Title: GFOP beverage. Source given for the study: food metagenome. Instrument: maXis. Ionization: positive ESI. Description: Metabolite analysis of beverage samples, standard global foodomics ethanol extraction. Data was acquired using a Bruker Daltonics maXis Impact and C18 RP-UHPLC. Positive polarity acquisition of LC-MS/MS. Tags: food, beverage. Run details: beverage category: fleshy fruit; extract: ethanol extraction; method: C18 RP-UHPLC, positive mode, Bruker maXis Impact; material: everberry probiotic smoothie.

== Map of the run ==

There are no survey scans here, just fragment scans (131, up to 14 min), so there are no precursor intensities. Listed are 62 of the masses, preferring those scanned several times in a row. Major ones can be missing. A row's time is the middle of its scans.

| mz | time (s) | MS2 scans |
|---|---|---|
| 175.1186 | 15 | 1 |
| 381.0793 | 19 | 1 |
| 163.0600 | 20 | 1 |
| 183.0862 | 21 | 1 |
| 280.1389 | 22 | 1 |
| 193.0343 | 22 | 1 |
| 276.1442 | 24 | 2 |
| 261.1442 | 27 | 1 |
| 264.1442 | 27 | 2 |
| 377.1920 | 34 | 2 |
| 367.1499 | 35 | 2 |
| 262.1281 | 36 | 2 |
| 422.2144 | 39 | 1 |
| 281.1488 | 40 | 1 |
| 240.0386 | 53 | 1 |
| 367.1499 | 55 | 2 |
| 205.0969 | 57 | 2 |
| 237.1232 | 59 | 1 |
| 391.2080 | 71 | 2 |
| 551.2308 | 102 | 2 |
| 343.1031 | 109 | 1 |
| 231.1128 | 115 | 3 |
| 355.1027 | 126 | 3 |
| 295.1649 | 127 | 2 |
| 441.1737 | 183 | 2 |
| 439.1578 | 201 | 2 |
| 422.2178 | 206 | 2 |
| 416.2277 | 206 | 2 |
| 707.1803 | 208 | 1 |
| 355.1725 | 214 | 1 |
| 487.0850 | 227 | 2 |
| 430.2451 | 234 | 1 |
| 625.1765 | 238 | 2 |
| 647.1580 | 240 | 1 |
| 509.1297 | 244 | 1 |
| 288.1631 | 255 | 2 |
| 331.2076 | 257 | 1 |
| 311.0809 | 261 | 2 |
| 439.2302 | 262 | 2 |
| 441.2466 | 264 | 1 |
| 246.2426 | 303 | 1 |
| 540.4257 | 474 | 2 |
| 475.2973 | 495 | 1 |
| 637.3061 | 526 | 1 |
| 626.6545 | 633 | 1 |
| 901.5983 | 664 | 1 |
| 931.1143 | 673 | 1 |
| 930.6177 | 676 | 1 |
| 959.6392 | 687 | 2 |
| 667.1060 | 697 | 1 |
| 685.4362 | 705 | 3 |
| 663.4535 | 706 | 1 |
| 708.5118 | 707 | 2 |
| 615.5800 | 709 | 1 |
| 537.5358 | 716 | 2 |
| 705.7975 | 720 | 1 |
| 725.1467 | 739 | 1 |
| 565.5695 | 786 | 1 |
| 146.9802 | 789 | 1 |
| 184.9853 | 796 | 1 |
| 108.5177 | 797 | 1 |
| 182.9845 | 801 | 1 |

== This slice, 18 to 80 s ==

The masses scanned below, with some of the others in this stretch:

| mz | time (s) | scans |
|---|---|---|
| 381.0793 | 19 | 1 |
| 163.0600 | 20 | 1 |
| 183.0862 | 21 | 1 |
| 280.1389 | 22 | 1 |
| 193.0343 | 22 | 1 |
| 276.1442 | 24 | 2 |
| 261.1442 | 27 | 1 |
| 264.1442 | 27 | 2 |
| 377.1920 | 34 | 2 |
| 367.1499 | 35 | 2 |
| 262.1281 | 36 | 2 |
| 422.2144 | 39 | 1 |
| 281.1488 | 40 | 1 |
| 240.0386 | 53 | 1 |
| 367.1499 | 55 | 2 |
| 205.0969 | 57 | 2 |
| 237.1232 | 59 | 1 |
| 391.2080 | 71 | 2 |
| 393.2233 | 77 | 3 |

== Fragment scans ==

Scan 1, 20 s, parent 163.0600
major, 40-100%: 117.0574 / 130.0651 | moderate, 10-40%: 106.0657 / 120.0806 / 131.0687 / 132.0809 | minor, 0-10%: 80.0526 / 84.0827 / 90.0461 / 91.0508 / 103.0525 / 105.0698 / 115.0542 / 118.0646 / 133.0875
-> No formula scored well. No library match.

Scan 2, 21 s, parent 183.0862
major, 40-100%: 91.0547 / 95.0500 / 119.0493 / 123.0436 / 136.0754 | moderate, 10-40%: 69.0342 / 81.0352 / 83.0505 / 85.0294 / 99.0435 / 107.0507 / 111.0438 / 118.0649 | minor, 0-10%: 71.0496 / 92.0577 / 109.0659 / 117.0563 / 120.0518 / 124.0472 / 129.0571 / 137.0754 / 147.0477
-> Composition C6H15O6+; not identified further. Some main peaks are unassigned, so the spectrum may be mixed.

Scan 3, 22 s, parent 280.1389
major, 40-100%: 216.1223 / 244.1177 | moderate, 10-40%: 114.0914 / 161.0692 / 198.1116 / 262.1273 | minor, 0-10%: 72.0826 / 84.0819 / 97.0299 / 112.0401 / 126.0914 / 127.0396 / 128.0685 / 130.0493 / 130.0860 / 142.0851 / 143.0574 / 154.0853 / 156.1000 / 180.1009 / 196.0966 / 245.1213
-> Likely formula C11H21NO7 ([M+H]+, ion C11H22NO7+). Class: Carboxylic acids and derivatives.
Chance of each structure for C11H21NO7 [M+H]+: CC(C)C(NCC(=O)C(O)C(O)C(O)CO)C(=O)O 0.22 | N-(1-Deoxy-1-fructosyl)valine, CC(C)C(NCC1(O)OC(CO)C(O)C1O)C(=O)O 0.20 | N-(1-deoxy-fructopyranos-1-yl)-valine betaine, CC(C)C(NCC1(O)OCC(O)C(O)C1O)C(=O)O 0.19 | CC(C)C(NC(C=O)C(O)C(O)C(O)CO)C(=O)O 0.08 | something else 0.31
Fragment ions: m/z 262.1273 C11H20NO6+ (H2O lost) | m/z 244.1177 C11H18NO5+ (2 H2O lost) | m/z 216.1223 C10H18NO4+ (CH2O2 + H2O lost) | m/z 198.1116 C10H16NO3+ | m/z 196.0966 C10H14NO3+ | m/z 180.1009 C10H14NO2+ | m/z 154.0853 C8H12NO2+ | m/z 130.0860 C6H12NO2+ | m/z 130.0493 C5H8NO3+ | m/z 127.0396 C6H7O3+ | m/z 126.0914 C7H12NO+ | m/z 114.0914 C6H12NO+ | m/z 112.0401 C5H6NO2+ | m/z 84.0819 C5H10N+

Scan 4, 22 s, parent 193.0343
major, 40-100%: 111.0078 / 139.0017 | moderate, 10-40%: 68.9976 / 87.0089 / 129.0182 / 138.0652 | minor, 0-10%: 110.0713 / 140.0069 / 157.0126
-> [M+H]+, C6H8O7, O=C(O)CC(O)(CC(=O)O)C(=O)O, Citric acid [level 2]. Compound class: Carboxylic acids and derivatives.
Fragment ions: m/z 129.0182 C5H5O4+ (CH2O2 + H2O lost) | m/z 111.0078 C5H3O3+ | m/z 68.9976 C3HO2+

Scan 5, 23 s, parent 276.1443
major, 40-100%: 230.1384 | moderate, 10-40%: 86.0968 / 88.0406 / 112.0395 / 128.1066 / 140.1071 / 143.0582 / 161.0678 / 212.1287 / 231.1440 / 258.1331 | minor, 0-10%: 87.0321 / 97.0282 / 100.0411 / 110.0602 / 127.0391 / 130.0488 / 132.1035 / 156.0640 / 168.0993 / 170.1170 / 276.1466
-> Composition C12H22NO6+; not identified further. Class: Carboxylic acids and derivatives.
Fragment ions: m/z 276.1466 precursor | m/z 258.1331 C12H20NO5+ (H2O lost) | m/z 230.1384 C11H20NO4+ (CH2O2 lost) | m/z 212.1287 C11H18NO3+ (CH2O2 + H2O lost) | m/z 170.1170 C9H16NO2+ | m/z 140.1071 C8H14NO+ | m/z 130.0488 C5H8NO3+ | m/z 128.1066 C7H14NO+ | m/z 127.0391 C6H7O3+ | m/z 112.0395 C5H6NO2+ | m/z 110.0602 C6H8NO+ | m/z 97.0282 C5H5O2+ | m/z 86.0968 C5H12N+

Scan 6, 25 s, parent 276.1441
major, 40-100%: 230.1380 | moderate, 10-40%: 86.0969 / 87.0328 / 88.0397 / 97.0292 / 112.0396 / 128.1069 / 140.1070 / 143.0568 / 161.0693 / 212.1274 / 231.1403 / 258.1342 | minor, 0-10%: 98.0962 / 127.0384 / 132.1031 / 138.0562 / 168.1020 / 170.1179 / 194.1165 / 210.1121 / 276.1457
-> Composition C12H22NO6+; not identified further. Class: Carboxylic acids and derivatives.
Fragment ions: m/z 276.1457 precursor | m/z 258.1342 C12H20NO5+ (H2O lost) | m/z 230.1380 C11H20NO4+ (CH2O2 lost) | m/z 212.1274 C11H18NO3+ (CH2O2 + H2O lost) | m/z 210.1121 C11H16NO3+ | m/z 194.1165 C11H16NO2+ | m/z 170.1179 C9H16NO2+ | m/z 168.1020 C9H14NO2+ | m/z 140.1070 C8H14NO+ | m/z 128.1069 C7H14NO+ | m/z 127.0384 C6H7O3+ | m/z 112.0396 C5H6NO2+ | m/z 98.0962 C6H12N+ | m/z 97.0292 C5H5O2+ | m/z 88.0397 C3H6NO2+ | m/z 86.0969 C5H12N+

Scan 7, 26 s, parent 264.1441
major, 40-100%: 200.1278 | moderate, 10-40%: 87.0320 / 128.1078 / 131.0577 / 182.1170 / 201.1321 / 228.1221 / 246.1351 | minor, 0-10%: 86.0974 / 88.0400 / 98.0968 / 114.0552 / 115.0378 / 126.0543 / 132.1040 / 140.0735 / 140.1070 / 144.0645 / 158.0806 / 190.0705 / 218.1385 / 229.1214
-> Likely formula C11H21NO6 ([M+H]+, ion C11H22NO6+). Class: Carboxylic acids and derivatives.
Chance of each structure for C11H21NO6 [M+H]+: CC(C)CC(NCC(=O)C(O)C(O)CO)C(=O)O 0.19 | CC(C)CC(NCC1(O)OCC(O)C1O)C(=O)O (in silico) 0.16 | something else 0.65
Fragment ions: m/z 246.1351 C11H20NO5+ (H2O lost) | m/z 228.1221 C11H18NO4+ (2 H2O lost) | m/z 218.1385 C10H20NO4+ (CH2O2 lost) | m/z 200.1278 C10H18NO3+ (CH2O2 + H2O lost) | m/z 190.0705 C7H12NO5+ (C4H10O lost) | m/z 182.1170 C10H16NO2+ | m/z 144.0645 C6H10NO3+ | m/z 128.1078 C7H14NO+ | m/z 126.0543 C6H8NO2+ | m/z 86.0974 C5H12N+

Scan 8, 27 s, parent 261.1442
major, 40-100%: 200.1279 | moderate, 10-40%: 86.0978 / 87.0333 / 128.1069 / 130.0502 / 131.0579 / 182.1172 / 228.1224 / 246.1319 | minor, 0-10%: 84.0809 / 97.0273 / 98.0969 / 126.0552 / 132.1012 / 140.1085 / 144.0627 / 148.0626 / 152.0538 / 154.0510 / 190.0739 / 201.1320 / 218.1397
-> Best ion formula, uncertain: C11H21N2O5+.
Fragment ions: m/z 218.1397 C10H20NO4+ (HNCO lost) | m/z 200.1279 C10H18NO3+ (CH3NO2 lost) | m/z 182.1172 C10H16NO2+ (CH5NO3 lost) | m/z 132.1012 C6H14NO2+ | m/z 130.0502 C5H8NO3+ | m/z 128.1069 C7H14NO+ | m/z 126.0552 C6H8NO2+ | m/z 98.0969 C6H12N+ | m/z 84.0809 C5H10N+

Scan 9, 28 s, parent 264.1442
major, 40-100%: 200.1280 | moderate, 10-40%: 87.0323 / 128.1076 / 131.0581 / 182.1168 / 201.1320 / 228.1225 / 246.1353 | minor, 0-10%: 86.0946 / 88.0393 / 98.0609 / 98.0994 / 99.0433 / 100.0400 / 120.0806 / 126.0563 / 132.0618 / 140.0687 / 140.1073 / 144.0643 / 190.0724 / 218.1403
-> Likely formula C11H21NO6 ([M+H]+, ion C11H22NO6+). Class: Carboxylic acids and derivatives.
Chance of each structure for C11H21NO6 [M+H]+: CC(C)CC(NCC(=O)C(O)C(O)CO)C(=O)O 0.19 | CC(C)CC(NCC1(O)OCC(O)C1O)C(=O)O (in silico) 0.16 | something else 0.65
Fragment ions: m/z 246.1353 C11H20NO5+ (H2O lost) | m/z 228.1225 C11H18NO4+ (2 H2O lost) | m/z 218.1403 C10H20NO4+ (CH2O2 lost) | m/z 200.1280 C10H18NO3+ (CH2O2 + H2O lost) | m/z 182.1168 C10H16NO2+ | m/z 128.1076 C7H14NO+

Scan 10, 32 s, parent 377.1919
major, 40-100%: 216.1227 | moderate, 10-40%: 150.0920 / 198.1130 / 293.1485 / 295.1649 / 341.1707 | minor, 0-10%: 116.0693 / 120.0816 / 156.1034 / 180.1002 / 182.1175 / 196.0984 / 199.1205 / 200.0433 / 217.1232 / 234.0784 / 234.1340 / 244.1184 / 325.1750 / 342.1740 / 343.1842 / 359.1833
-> Likely formula C16H28N2O8 ([M+H]+, ion C16H29N2O8+). Class: Carboxylic acids and derivatives.
Chance of each structure for C16H28N2O8 [M+H]+: CC(C)C(NCC(=O)C(O)C(O)C(O)CO)C(=O)N1CCCC1C(=O)O (in silico) 0.17 | something else 0.83
Fragment ions: m/z 359.1833 C16H27N2O7+ (H2O lost) | m/z 341.1707 C16H25N2O6+ (2 H2O lost) | m/z 295.1649 C15H23N2O4+ | m/z 293.1485 C15H21N2O4+ | m/z 244.1184 C11H18NO5+ | m/z 234.1340 C10H20NO5+ | m/z 216.1227 C10H18NO4+ | m/z 198.1130 C10H16NO3+ | m/z 182.1175 C10H16NO2+ | m/z 150.0920 C9H12NO+ | m/z 120.0816 C8H10N+

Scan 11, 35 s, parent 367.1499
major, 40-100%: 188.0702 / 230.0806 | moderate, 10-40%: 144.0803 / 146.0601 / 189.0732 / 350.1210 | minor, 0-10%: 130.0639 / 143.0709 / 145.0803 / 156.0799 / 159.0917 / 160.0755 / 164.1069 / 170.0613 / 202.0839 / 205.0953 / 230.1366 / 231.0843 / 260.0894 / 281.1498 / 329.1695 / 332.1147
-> Likely formula C17H22N2O7 ([M+H]+, ion C17H23N2O7+).
Chance of each structure for C17H22N2O7 [M+H]+: Tryptophan 2-C-mannoside, NC(Cc1c(C2OC(CO)C(O)C(O)C2O)[nH]c2ccccc12)C(=O)O 0.29 | 1-beta-D-Glucopyranosyl-L-tryptophan, NC(Cc1cn(C2OC(CO)C(O)C(O)C2O)c2ccccc12)C(=O)O 0.09 | NC(Cc1c[nH]c2ccccc12)C(=O)OC1C(O)OC(CO)C(O)C1O 0.04 | something else 0.58
Fragment ions: m/z 350.1210 C17H20NO7+ (NH3 lost) | m/z 332.1147 C17H18NO6+ (H2O + NH3 lost) | m/z 281.1498 C14H21N2O4+ (C3H2O3 lost) | m/z 230.0806 C13H12NO3+ | m/z 188.0702 C11H10NO2+ | m/z 170.0613 C11H8NO+ | m/z 164.1069 C10H14NO+ | m/z 159.0917 C10H11N2+ | m/z 156.0799 C11H10N+ | m/z 146.0601 C9H8NO+ | m/z 144.0803 C10H10N+

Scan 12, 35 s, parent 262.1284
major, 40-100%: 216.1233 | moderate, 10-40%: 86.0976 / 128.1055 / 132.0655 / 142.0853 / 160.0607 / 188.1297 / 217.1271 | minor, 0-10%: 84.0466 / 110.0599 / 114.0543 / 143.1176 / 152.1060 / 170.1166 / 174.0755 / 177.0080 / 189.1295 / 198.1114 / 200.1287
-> Likely formula C11H19NO6 ([M+H]+, ion C11H20NO6+). Class: Carboxylic acids and derivatives.
Fragment ions: m/z 216.1233 C10H18NO4+ (CH2O2 lost) | m/z 200.1287 C10H18NO3+ (CH2O3 lost) | m/z 198.1114 C10H16NO3+ (CH2O2 + H2O lost) | m/z 174.0755 C7H12NO4+ (C4H8O2 lost) | m/z 170.1166 C9H16NO2+ (C2H4O4 lost) | m/z 160.0607 C6H10NO4+ | m/z 152.1060 C9H14NO+ | m/z 142.0853 C7H12NO2+ | m/z 132.0655 C5H10NO3+ | m/z 114.0543 C5H8NO2+

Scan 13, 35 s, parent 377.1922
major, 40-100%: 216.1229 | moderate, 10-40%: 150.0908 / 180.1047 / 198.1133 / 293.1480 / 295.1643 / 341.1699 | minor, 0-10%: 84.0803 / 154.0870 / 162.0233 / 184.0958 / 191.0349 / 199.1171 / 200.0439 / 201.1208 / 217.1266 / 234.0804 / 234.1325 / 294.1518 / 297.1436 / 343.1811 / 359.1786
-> Likely formula C16H28N2O8 ([M+H]+, ion C16H29N2O8+). Class: Carboxylic acids and derivatives.
Fragment ions: m/z 341.1699 C16H25N2O6+ (2 H2O lost) | m/z 297.1436 C14H21N2O5+ | m/z 295.1643 C15H23N2O4+ | m/z 293.1480 C15H21N2O4+ | m/z 234.1325 C10H20NO5+ | m/z 216.1229 C10H18NO4+ | m/z 198.1133 C10H16NO3+ | m/z 191.0349 C10H7O4+ | m/z 184.0958 C9H14NO3+ | m/z 154.0870 C8H12NO2+ | m/z 150.0908 C9H12NO+ | m/z 84.0803 C5H10N+

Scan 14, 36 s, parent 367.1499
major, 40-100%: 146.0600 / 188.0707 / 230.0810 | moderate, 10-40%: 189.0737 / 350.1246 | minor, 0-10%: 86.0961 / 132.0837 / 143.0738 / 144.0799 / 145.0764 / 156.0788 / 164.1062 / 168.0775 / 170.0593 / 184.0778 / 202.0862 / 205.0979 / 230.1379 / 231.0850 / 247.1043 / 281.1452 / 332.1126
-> Likely formula C17H22N2O7 ([M+H]+, ion C17H23N2O7+).
Chance of each structure for C17H22N2O7 [M+H]+: Tryptophan 2-C-mannoside, NC(Cc1c(C2OC(CO)C(O)C(O)C2O)[nH]c2ccccc12)C(=O)O 0.29 | 1-beta-D-Glucopyranosyl-L-tryptophan, NC(Cc1cn(C2OC(CO)C(O)C(O)C2O)c2ccccc12)C(=O)O 0.09 | NC(Cc1c[nH]c2ccccc12)C(=O)OC1C(O)OC(CO)C(O)C1O 0.04 | something else 0.58
Fragment ions: m/z 350.1246 C17H20NO7+ (NH3 lost) | m/z 230.1379 C11H20NO4+ | m/z 230.0810 C13H12NO3+ | m/z 205.0979 C11H13N2O2+ | m/z 202.0862 C12H12NO2+ | m/z 188.0707 C11H10NO2+ | m/z 170.0593 C11H8NO+ | m/z 164.1062 C10H14NO+ | m/z 146.0600 C9H8NO+ | m/z 145.0764 C9H9N2+ | m/z 144.0799 C10H10N+

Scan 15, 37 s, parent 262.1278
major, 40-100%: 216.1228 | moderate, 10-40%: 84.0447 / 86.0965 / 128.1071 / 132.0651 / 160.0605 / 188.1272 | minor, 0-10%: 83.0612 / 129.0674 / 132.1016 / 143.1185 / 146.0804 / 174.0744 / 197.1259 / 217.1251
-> Likely formula C11H19NO6 ([M+H]+, ion C11H20NO6+). Class: Carboxylic acids and derivatives.
Fragment ions: m/z 216.1228 C10H18NO4+ (CH2O2 lost) | m/z 188.1272 C9H18NO3+ (C2H2O3 lost) | m/z 160.0605 C6H10NO4+ | m/z 146.0804 C6H12NO3+ | m/z 132.1016 C6H14NO2+ | m/z 132.0651 C5H10NO3+ | m/z 128.1071 C7H14NO+ | m/z 86.0965 C5H12N+ | m/z 84.0447 C4H6NO+

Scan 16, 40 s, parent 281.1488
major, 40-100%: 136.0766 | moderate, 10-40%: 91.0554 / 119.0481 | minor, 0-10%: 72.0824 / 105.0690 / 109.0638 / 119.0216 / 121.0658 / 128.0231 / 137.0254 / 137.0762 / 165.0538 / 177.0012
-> C14H20N2O4, [M+H]+: Tyrosyl-Valine or an isomer (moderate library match). CC(C)C(NC(=O)C(N)Cc1ccc(O)cc1)C(=O)O. Belongs to Organic acids and derivatives > Carboxylic acids and derivatives.
Fragment ions: m/z 165.0538 C9H9O3+ | m/z 136.0766 C8H10NO+ | m/z 121.0658 C8H9O+ | m/z 119.0481 C8H7O+ | m/z 91.0554 C7H7+

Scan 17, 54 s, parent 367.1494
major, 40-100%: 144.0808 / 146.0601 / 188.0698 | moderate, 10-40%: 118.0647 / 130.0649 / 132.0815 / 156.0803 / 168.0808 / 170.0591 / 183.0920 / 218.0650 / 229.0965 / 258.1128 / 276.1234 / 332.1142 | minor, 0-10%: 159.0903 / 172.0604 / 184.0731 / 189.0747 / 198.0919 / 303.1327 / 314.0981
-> Formula C17H22N2O7, ion [M+H]+. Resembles 1-beta-D-Glucopyranosyl-L-tryptophan (OC1C(O)C(O)C(CO)OC1n1cc(CC(N)C(=O)O)c2ccccc21) but not peak for peak; possibly an isomer. Class: Nucleosides, nucleotides, and analogues / Nucleoside and nucleotide analogues.
Fragment ions: m/z 332.1142 C17H18NO6+ (H2O + NH3 lost) | m/z 303.1327 C16H19N2O4+ (CH2O2 + H2O lost) | m/z 276.1234 C15H18NO4+ (C2H5NO3 lost) | m/z 258.1128 C15H16NO3+ | m/z 229.0965 C13H13N2O2+ | m/z 218.0650 C8H12NO6+ | m/z 198.0919 C13H12NO+ | m/z 188.0698 C11H10NO2+ | m/z 183.0920 C12H11N2+ | m/z 172.0604 C7H10NO4+ | m/z 170.0591 C11H8NO+ | m/z 168.0808 C12H10N+ | m/z 156.0803 C11H10N+ | m/z 146.0601 C9H8NO+ | m/z 144.0808 C10H10N+ | m/z 132.0815 C9H10N+ | m/z 130.0649 C9H8N+ | m/z 118.0647 C8H8N+

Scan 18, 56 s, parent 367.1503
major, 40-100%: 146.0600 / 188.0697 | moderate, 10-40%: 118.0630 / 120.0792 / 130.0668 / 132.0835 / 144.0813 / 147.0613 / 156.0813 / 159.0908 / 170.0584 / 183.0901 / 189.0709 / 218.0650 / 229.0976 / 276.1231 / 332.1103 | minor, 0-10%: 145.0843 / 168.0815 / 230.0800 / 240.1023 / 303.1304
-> Level 3: C17H22N2O7 | [M+H]+ | 1-beta-D-Glucopyranosyl-L-tryptophan or isomer | NC(Cc1cn(C2OC(CO)C(O)C(O)C2O)c2ccccc12)C(=O)O. Belongs to Nucleoside and nucleotide analogues.
Fragment ions: m/z 276.1231 C15H18NO4+ (C2H5NO3 lost) | m/z 240.1023 C15H14NO2+ | m/z 230.0800 C13H12NO3+ | m/z 229.0976 C13H13N2O2+ | m/z 218.0650 C8H12NO6+ | m/z 188.0697 C11H10NO2+ | m/z 183.0901 C9H13NO3+• | m/z 170.0584 C8H10O4+• | m/z 168.0815 C12H10N+ | m/z 159.0908 C10H11N2+ | m/z 156.0813 C11H10N+ | m/z 146.0600 C9H8NO+ | m/z 144.0813 C10H10N+

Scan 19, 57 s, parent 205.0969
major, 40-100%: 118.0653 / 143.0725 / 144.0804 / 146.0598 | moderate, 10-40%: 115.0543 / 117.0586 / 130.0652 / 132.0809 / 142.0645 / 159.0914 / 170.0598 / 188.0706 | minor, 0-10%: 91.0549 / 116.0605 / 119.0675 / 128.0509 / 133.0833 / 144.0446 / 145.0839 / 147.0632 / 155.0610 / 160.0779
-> Level 2: Tryptophan | C11H12N2O2 | [M+H]+ | NC(Cc1c[nH]c2ccccc12)C(=O)O. Compound class: Indoles and derivatives.
Fragment ions: m/z 188.0706 C11H10NO2+ (NH3 lost) | m/z 170.0598 C11H8NO+ (H2O + NH3 lost) | m/z 159.0914 C10H11N2+ tryptophan immonium | m/z 146.0598 C9H8NO+ (C2H5NO lost) | m/z 144.0804 C10H10N+ (CH3NO2 lost) | m/z 143.0725 C10H9N+• | m/z 142.0645 C10H8N+ (CH5NO2 lost) | m/z 132.0809 C9H10N+ (*Cc1c[nH]c2ccccc12) | m/z 130.0652 C9H8N+ indolylmethyl (quinolinium) | m/z 118.0653 C8H8N+ (*c1c[nH]c2ccccc12) | m/z 115.0543 C9H7+ (C2H6N2O2 lost) | m/z 91.0549 C7H7+

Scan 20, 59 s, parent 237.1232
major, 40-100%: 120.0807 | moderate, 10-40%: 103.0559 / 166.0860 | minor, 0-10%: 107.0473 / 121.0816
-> Likely formula C12H16N2O3 ([M+H]+, ion C12H17N2O3+). Class: Carboxylic acids and derivatives.
Fragment ions: m/z 166.0860 C9H12NO2+ (C3H5NO lost) | m/z 120.0807 C8H10N+

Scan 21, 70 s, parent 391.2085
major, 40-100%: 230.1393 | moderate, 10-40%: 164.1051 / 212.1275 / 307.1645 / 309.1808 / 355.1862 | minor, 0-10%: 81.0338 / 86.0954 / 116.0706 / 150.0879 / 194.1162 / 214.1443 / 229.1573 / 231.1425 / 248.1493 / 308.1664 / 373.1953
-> Likely formula C17H30N2O8 ([M+H]+, ion C17H31N2O8+). Class: Carboxylic acids and derivatives.
Chance of each structure for C17H30N2O8 [M+H]+: CC(C)CC(NCC(=O)C(O)C(O)C(O)CO)C(=O)N1CCCC1C(=O)O (in silico) 0.17 | CCC(C)C(NCC(=O)C(O)C(O)C(O)CO)C(=O)N1CCCC1C(=O)O (in silico) 0.03 | something else 0.80
Fragment ions: m/z 373.1953 C17H29N2O7+ (H2O lost) | m/z 355.1862 C17H27N2O6+ (2 H2O lost) | m/z 309.1808 C16H25N2O4+ | m/z 307.1645 C16H23N2O4+ | m/z 248.1493 C11H22NO5+ | m/z 230.1393 C11H20NO4+ | m/z 229.1573 C16H21O+ | m/z 214.1443 C11H20NO3+ | m/z 212.1275 C11H18NO3+ | m/z 194.1162 C11H16NO2+ | m/z 116.0706 C5H10NO2+ | m/z 86.0954 C5H12N+ | m/z 81.0338 C5H5O+

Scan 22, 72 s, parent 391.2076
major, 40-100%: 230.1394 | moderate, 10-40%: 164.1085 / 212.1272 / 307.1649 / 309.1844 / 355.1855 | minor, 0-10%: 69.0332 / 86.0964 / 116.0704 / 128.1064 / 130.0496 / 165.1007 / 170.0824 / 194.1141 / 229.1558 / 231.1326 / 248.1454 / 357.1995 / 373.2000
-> Likely formula C17H30N2O8 ([M+H]+, ion C17H31N2O8+). Class: Carboxylic acids and derivatives.
Chance of each structure for C17H30N2O8 [M+H]+: CC(C)CC(NCC(=O)C(O)C(O)C(O)CO)C(=O)N1CCCC1C(=O)O (in silico) 0.17 | CCC(C)C(NCC(=O)C(O)C(O)C(O)CO)C(=O)N1CCCC1C(=O)O (in silico) 0.03 | something else 0.80
Fragment ions: m/z 355.1855 C17H27N2O6+ (2 H2O lost) | m/z 307.1649 C16H23N2O4+ | m/z 231.1326 C10H19N2O4+ | m/z 230.1394 C11H20NO4+ | m/z 229.1558 C11H21N2O3+ | m/z 212.1272 C11H18NO3+ | m/z 170.0824 C8H12NO3+ | m/z 130.0496 C5H8NO3+ | m/z 128.1064 C7H14NO+ | m/z 116.0704 C5H10NO2+ | m/z 86.0964 C5H12N+ | m/z 69.0332 C4H5O+

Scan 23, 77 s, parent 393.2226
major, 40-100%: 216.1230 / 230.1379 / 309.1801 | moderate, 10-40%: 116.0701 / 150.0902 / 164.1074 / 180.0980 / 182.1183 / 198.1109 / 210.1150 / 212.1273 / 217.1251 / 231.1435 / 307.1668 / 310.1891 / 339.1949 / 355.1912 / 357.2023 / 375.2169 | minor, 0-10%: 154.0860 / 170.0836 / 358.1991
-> Likely formula C17H32N2O8 ([M+H]+, ion C17H33N2O8+). Class: Carboxylic acids and derivatives.
Fragment ions: m/z 357.2023 C17H29N2O6+ (2 H2O lost) | m/z 310.1891 C16H26N2O4+• | m/z 309.1801 C16H25N2O4+ | m/z 307.1668 C16H23N2O4+ | m/z 230.1379 C11H20NO4+ | m/z 216.1230 C10H18NO4+ | m/z 212.1273 C11H18NO3+ | m/z 210.1150 C14H14N2+• | m/z 182.1183 C10H16NO2+ | m/z 164.1074 C10H14NO+ | m/z 154.0860 C8H12NO2+ | m/z 116.0701 C5H10NO2+

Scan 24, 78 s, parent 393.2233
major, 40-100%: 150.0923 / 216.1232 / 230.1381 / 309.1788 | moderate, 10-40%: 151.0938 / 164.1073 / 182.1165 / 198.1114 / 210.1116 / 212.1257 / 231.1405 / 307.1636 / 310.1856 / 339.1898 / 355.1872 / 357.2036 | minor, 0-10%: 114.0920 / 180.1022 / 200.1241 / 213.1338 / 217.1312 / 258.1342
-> Likely formula C17H32N2O8 ([M+H]+, ion C17H33N2O8+). Class: Carboxylic acids and derivatives.
Fragment ions: m/z 357.2036 C17H29N2O6+ (2 H2O lost) | m/z 339.1898 C17H27N2O5+ (3 H2O lost) | m/z 310.1856 C13H28NO7+ (C4H5NO lost) | m/z 307.1636 C16H23N2O4+ | m/z 258.1342 C12H20NO5+ | m/z 230.1381 C11H20NO4+ | m/z 216.1232 C10H18NO4+ | m/z 210.1116 C11H16NO3+ | m/z 198.1114 C10H16NO3+ | m/z 182.1165 C10H16NO2+ | m/z 180.1022 C10H14NO2+ | m/z 164.1073 C10H14NO+ | m/z 150.0923 C9H12NO+ | m/z 114.0920 C6H12NO+

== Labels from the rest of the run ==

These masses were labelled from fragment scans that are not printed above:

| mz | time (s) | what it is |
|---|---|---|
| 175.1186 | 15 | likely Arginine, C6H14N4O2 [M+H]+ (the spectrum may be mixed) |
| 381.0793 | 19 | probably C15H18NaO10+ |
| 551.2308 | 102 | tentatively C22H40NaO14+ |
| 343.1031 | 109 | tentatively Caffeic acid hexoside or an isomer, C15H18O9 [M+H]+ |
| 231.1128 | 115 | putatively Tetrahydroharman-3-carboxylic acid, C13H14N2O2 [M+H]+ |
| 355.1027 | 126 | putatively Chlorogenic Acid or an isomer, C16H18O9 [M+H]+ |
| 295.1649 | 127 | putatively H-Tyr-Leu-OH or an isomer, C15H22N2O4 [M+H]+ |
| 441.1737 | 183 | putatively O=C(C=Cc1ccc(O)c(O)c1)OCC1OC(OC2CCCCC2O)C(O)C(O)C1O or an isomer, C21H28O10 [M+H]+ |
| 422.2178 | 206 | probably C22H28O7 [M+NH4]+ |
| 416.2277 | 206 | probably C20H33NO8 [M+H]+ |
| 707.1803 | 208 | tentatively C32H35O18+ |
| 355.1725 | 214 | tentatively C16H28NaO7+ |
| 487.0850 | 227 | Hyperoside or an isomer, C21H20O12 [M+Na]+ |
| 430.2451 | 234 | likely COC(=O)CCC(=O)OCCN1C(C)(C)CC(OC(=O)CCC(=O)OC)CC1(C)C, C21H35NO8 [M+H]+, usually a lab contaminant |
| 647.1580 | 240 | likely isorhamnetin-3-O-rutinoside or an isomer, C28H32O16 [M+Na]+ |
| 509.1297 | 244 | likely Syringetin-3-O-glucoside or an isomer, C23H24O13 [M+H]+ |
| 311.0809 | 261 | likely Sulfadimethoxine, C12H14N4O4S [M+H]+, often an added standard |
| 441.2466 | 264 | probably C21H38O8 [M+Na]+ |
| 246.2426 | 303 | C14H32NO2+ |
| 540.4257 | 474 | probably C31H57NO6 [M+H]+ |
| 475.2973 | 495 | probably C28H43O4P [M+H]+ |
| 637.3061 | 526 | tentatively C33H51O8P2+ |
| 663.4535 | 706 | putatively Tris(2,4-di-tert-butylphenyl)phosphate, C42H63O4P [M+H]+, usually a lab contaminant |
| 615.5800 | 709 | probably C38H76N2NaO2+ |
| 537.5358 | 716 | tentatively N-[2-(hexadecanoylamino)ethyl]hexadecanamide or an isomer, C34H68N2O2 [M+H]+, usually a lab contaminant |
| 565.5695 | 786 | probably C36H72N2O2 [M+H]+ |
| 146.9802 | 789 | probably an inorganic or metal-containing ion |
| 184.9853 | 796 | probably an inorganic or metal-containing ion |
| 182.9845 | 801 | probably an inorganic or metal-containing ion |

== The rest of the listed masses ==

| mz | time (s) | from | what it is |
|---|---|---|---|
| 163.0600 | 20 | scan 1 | no label |
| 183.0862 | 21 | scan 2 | probably C6H15O6+ (the spectrum may be mixed) |
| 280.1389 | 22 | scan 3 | probably C11H21NO7 [M+H]+ |
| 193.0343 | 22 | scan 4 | putatively Citric acid, C6H8O7 [M+H]+ |
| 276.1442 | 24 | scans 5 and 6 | C12H22NO6+ |
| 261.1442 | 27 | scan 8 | tentatively C11H21N2O5+ |
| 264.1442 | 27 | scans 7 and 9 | probably C11H21NO6 [M+H]+ |
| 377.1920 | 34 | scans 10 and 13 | probably C16H28N2O8 [M+H]+ |
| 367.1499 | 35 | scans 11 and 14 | probably C17H22N2O7 [M+H]+ |
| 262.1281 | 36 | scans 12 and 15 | probably C11H19NO6 [M+H]+ |
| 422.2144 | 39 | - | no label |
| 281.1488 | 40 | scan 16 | tentatively Tyrosyl-Valine or an isomer, C14H20N2O4 [M+H]+ |
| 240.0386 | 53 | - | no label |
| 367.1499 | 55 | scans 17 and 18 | tentatively 1-beta-D-Glucopyranosyl-L-tryptophan or an isomer, C17H22N2O7 [M+H]+ |
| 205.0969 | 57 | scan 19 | putatively Tryptophan, C11H12N2O2 [M+H]+ |
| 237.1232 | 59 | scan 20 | probably C12H16N2O3 [M+H]+ |
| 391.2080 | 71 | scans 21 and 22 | probably C17H30N2O8 [M+H]+ |
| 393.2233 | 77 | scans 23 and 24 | probably C17H32N2O8 [M+H]+ |
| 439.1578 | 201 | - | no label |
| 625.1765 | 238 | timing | probably [M+H]+ of the molecule that gives 647.1580 (likely isorhamnetin-3-O-rutinoside or an isomer) |
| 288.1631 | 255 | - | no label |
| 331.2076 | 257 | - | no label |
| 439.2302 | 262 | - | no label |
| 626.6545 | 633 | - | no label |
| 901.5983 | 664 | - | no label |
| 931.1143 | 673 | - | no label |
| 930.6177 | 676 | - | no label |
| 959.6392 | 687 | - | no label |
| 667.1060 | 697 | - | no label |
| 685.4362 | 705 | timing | probably [M+Na]+ of the molecule that gives 663.4535 (putatively Tris(2,4-di-tert-butylphenyl)phosphate), usually a lab contaminant |
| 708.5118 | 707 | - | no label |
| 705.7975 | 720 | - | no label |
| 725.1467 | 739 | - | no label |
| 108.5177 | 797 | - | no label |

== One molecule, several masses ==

- At 240 s, 2 masses probably come from one molecule, likely isorhamnetin-3-O-rutinoside or an isomer (C28H32O16): 647.1580 [M+Na]+ and 625.1765 [M+H]+.
- At 706 s, 2 masses probably come from one molecule, putatively Tris(2,4-di-tert-butylphenyl)phosphate (C42H63O4P), usually a lab contaminant: 663.4535 [M+H]+ and 685.4362 [M+Na]+.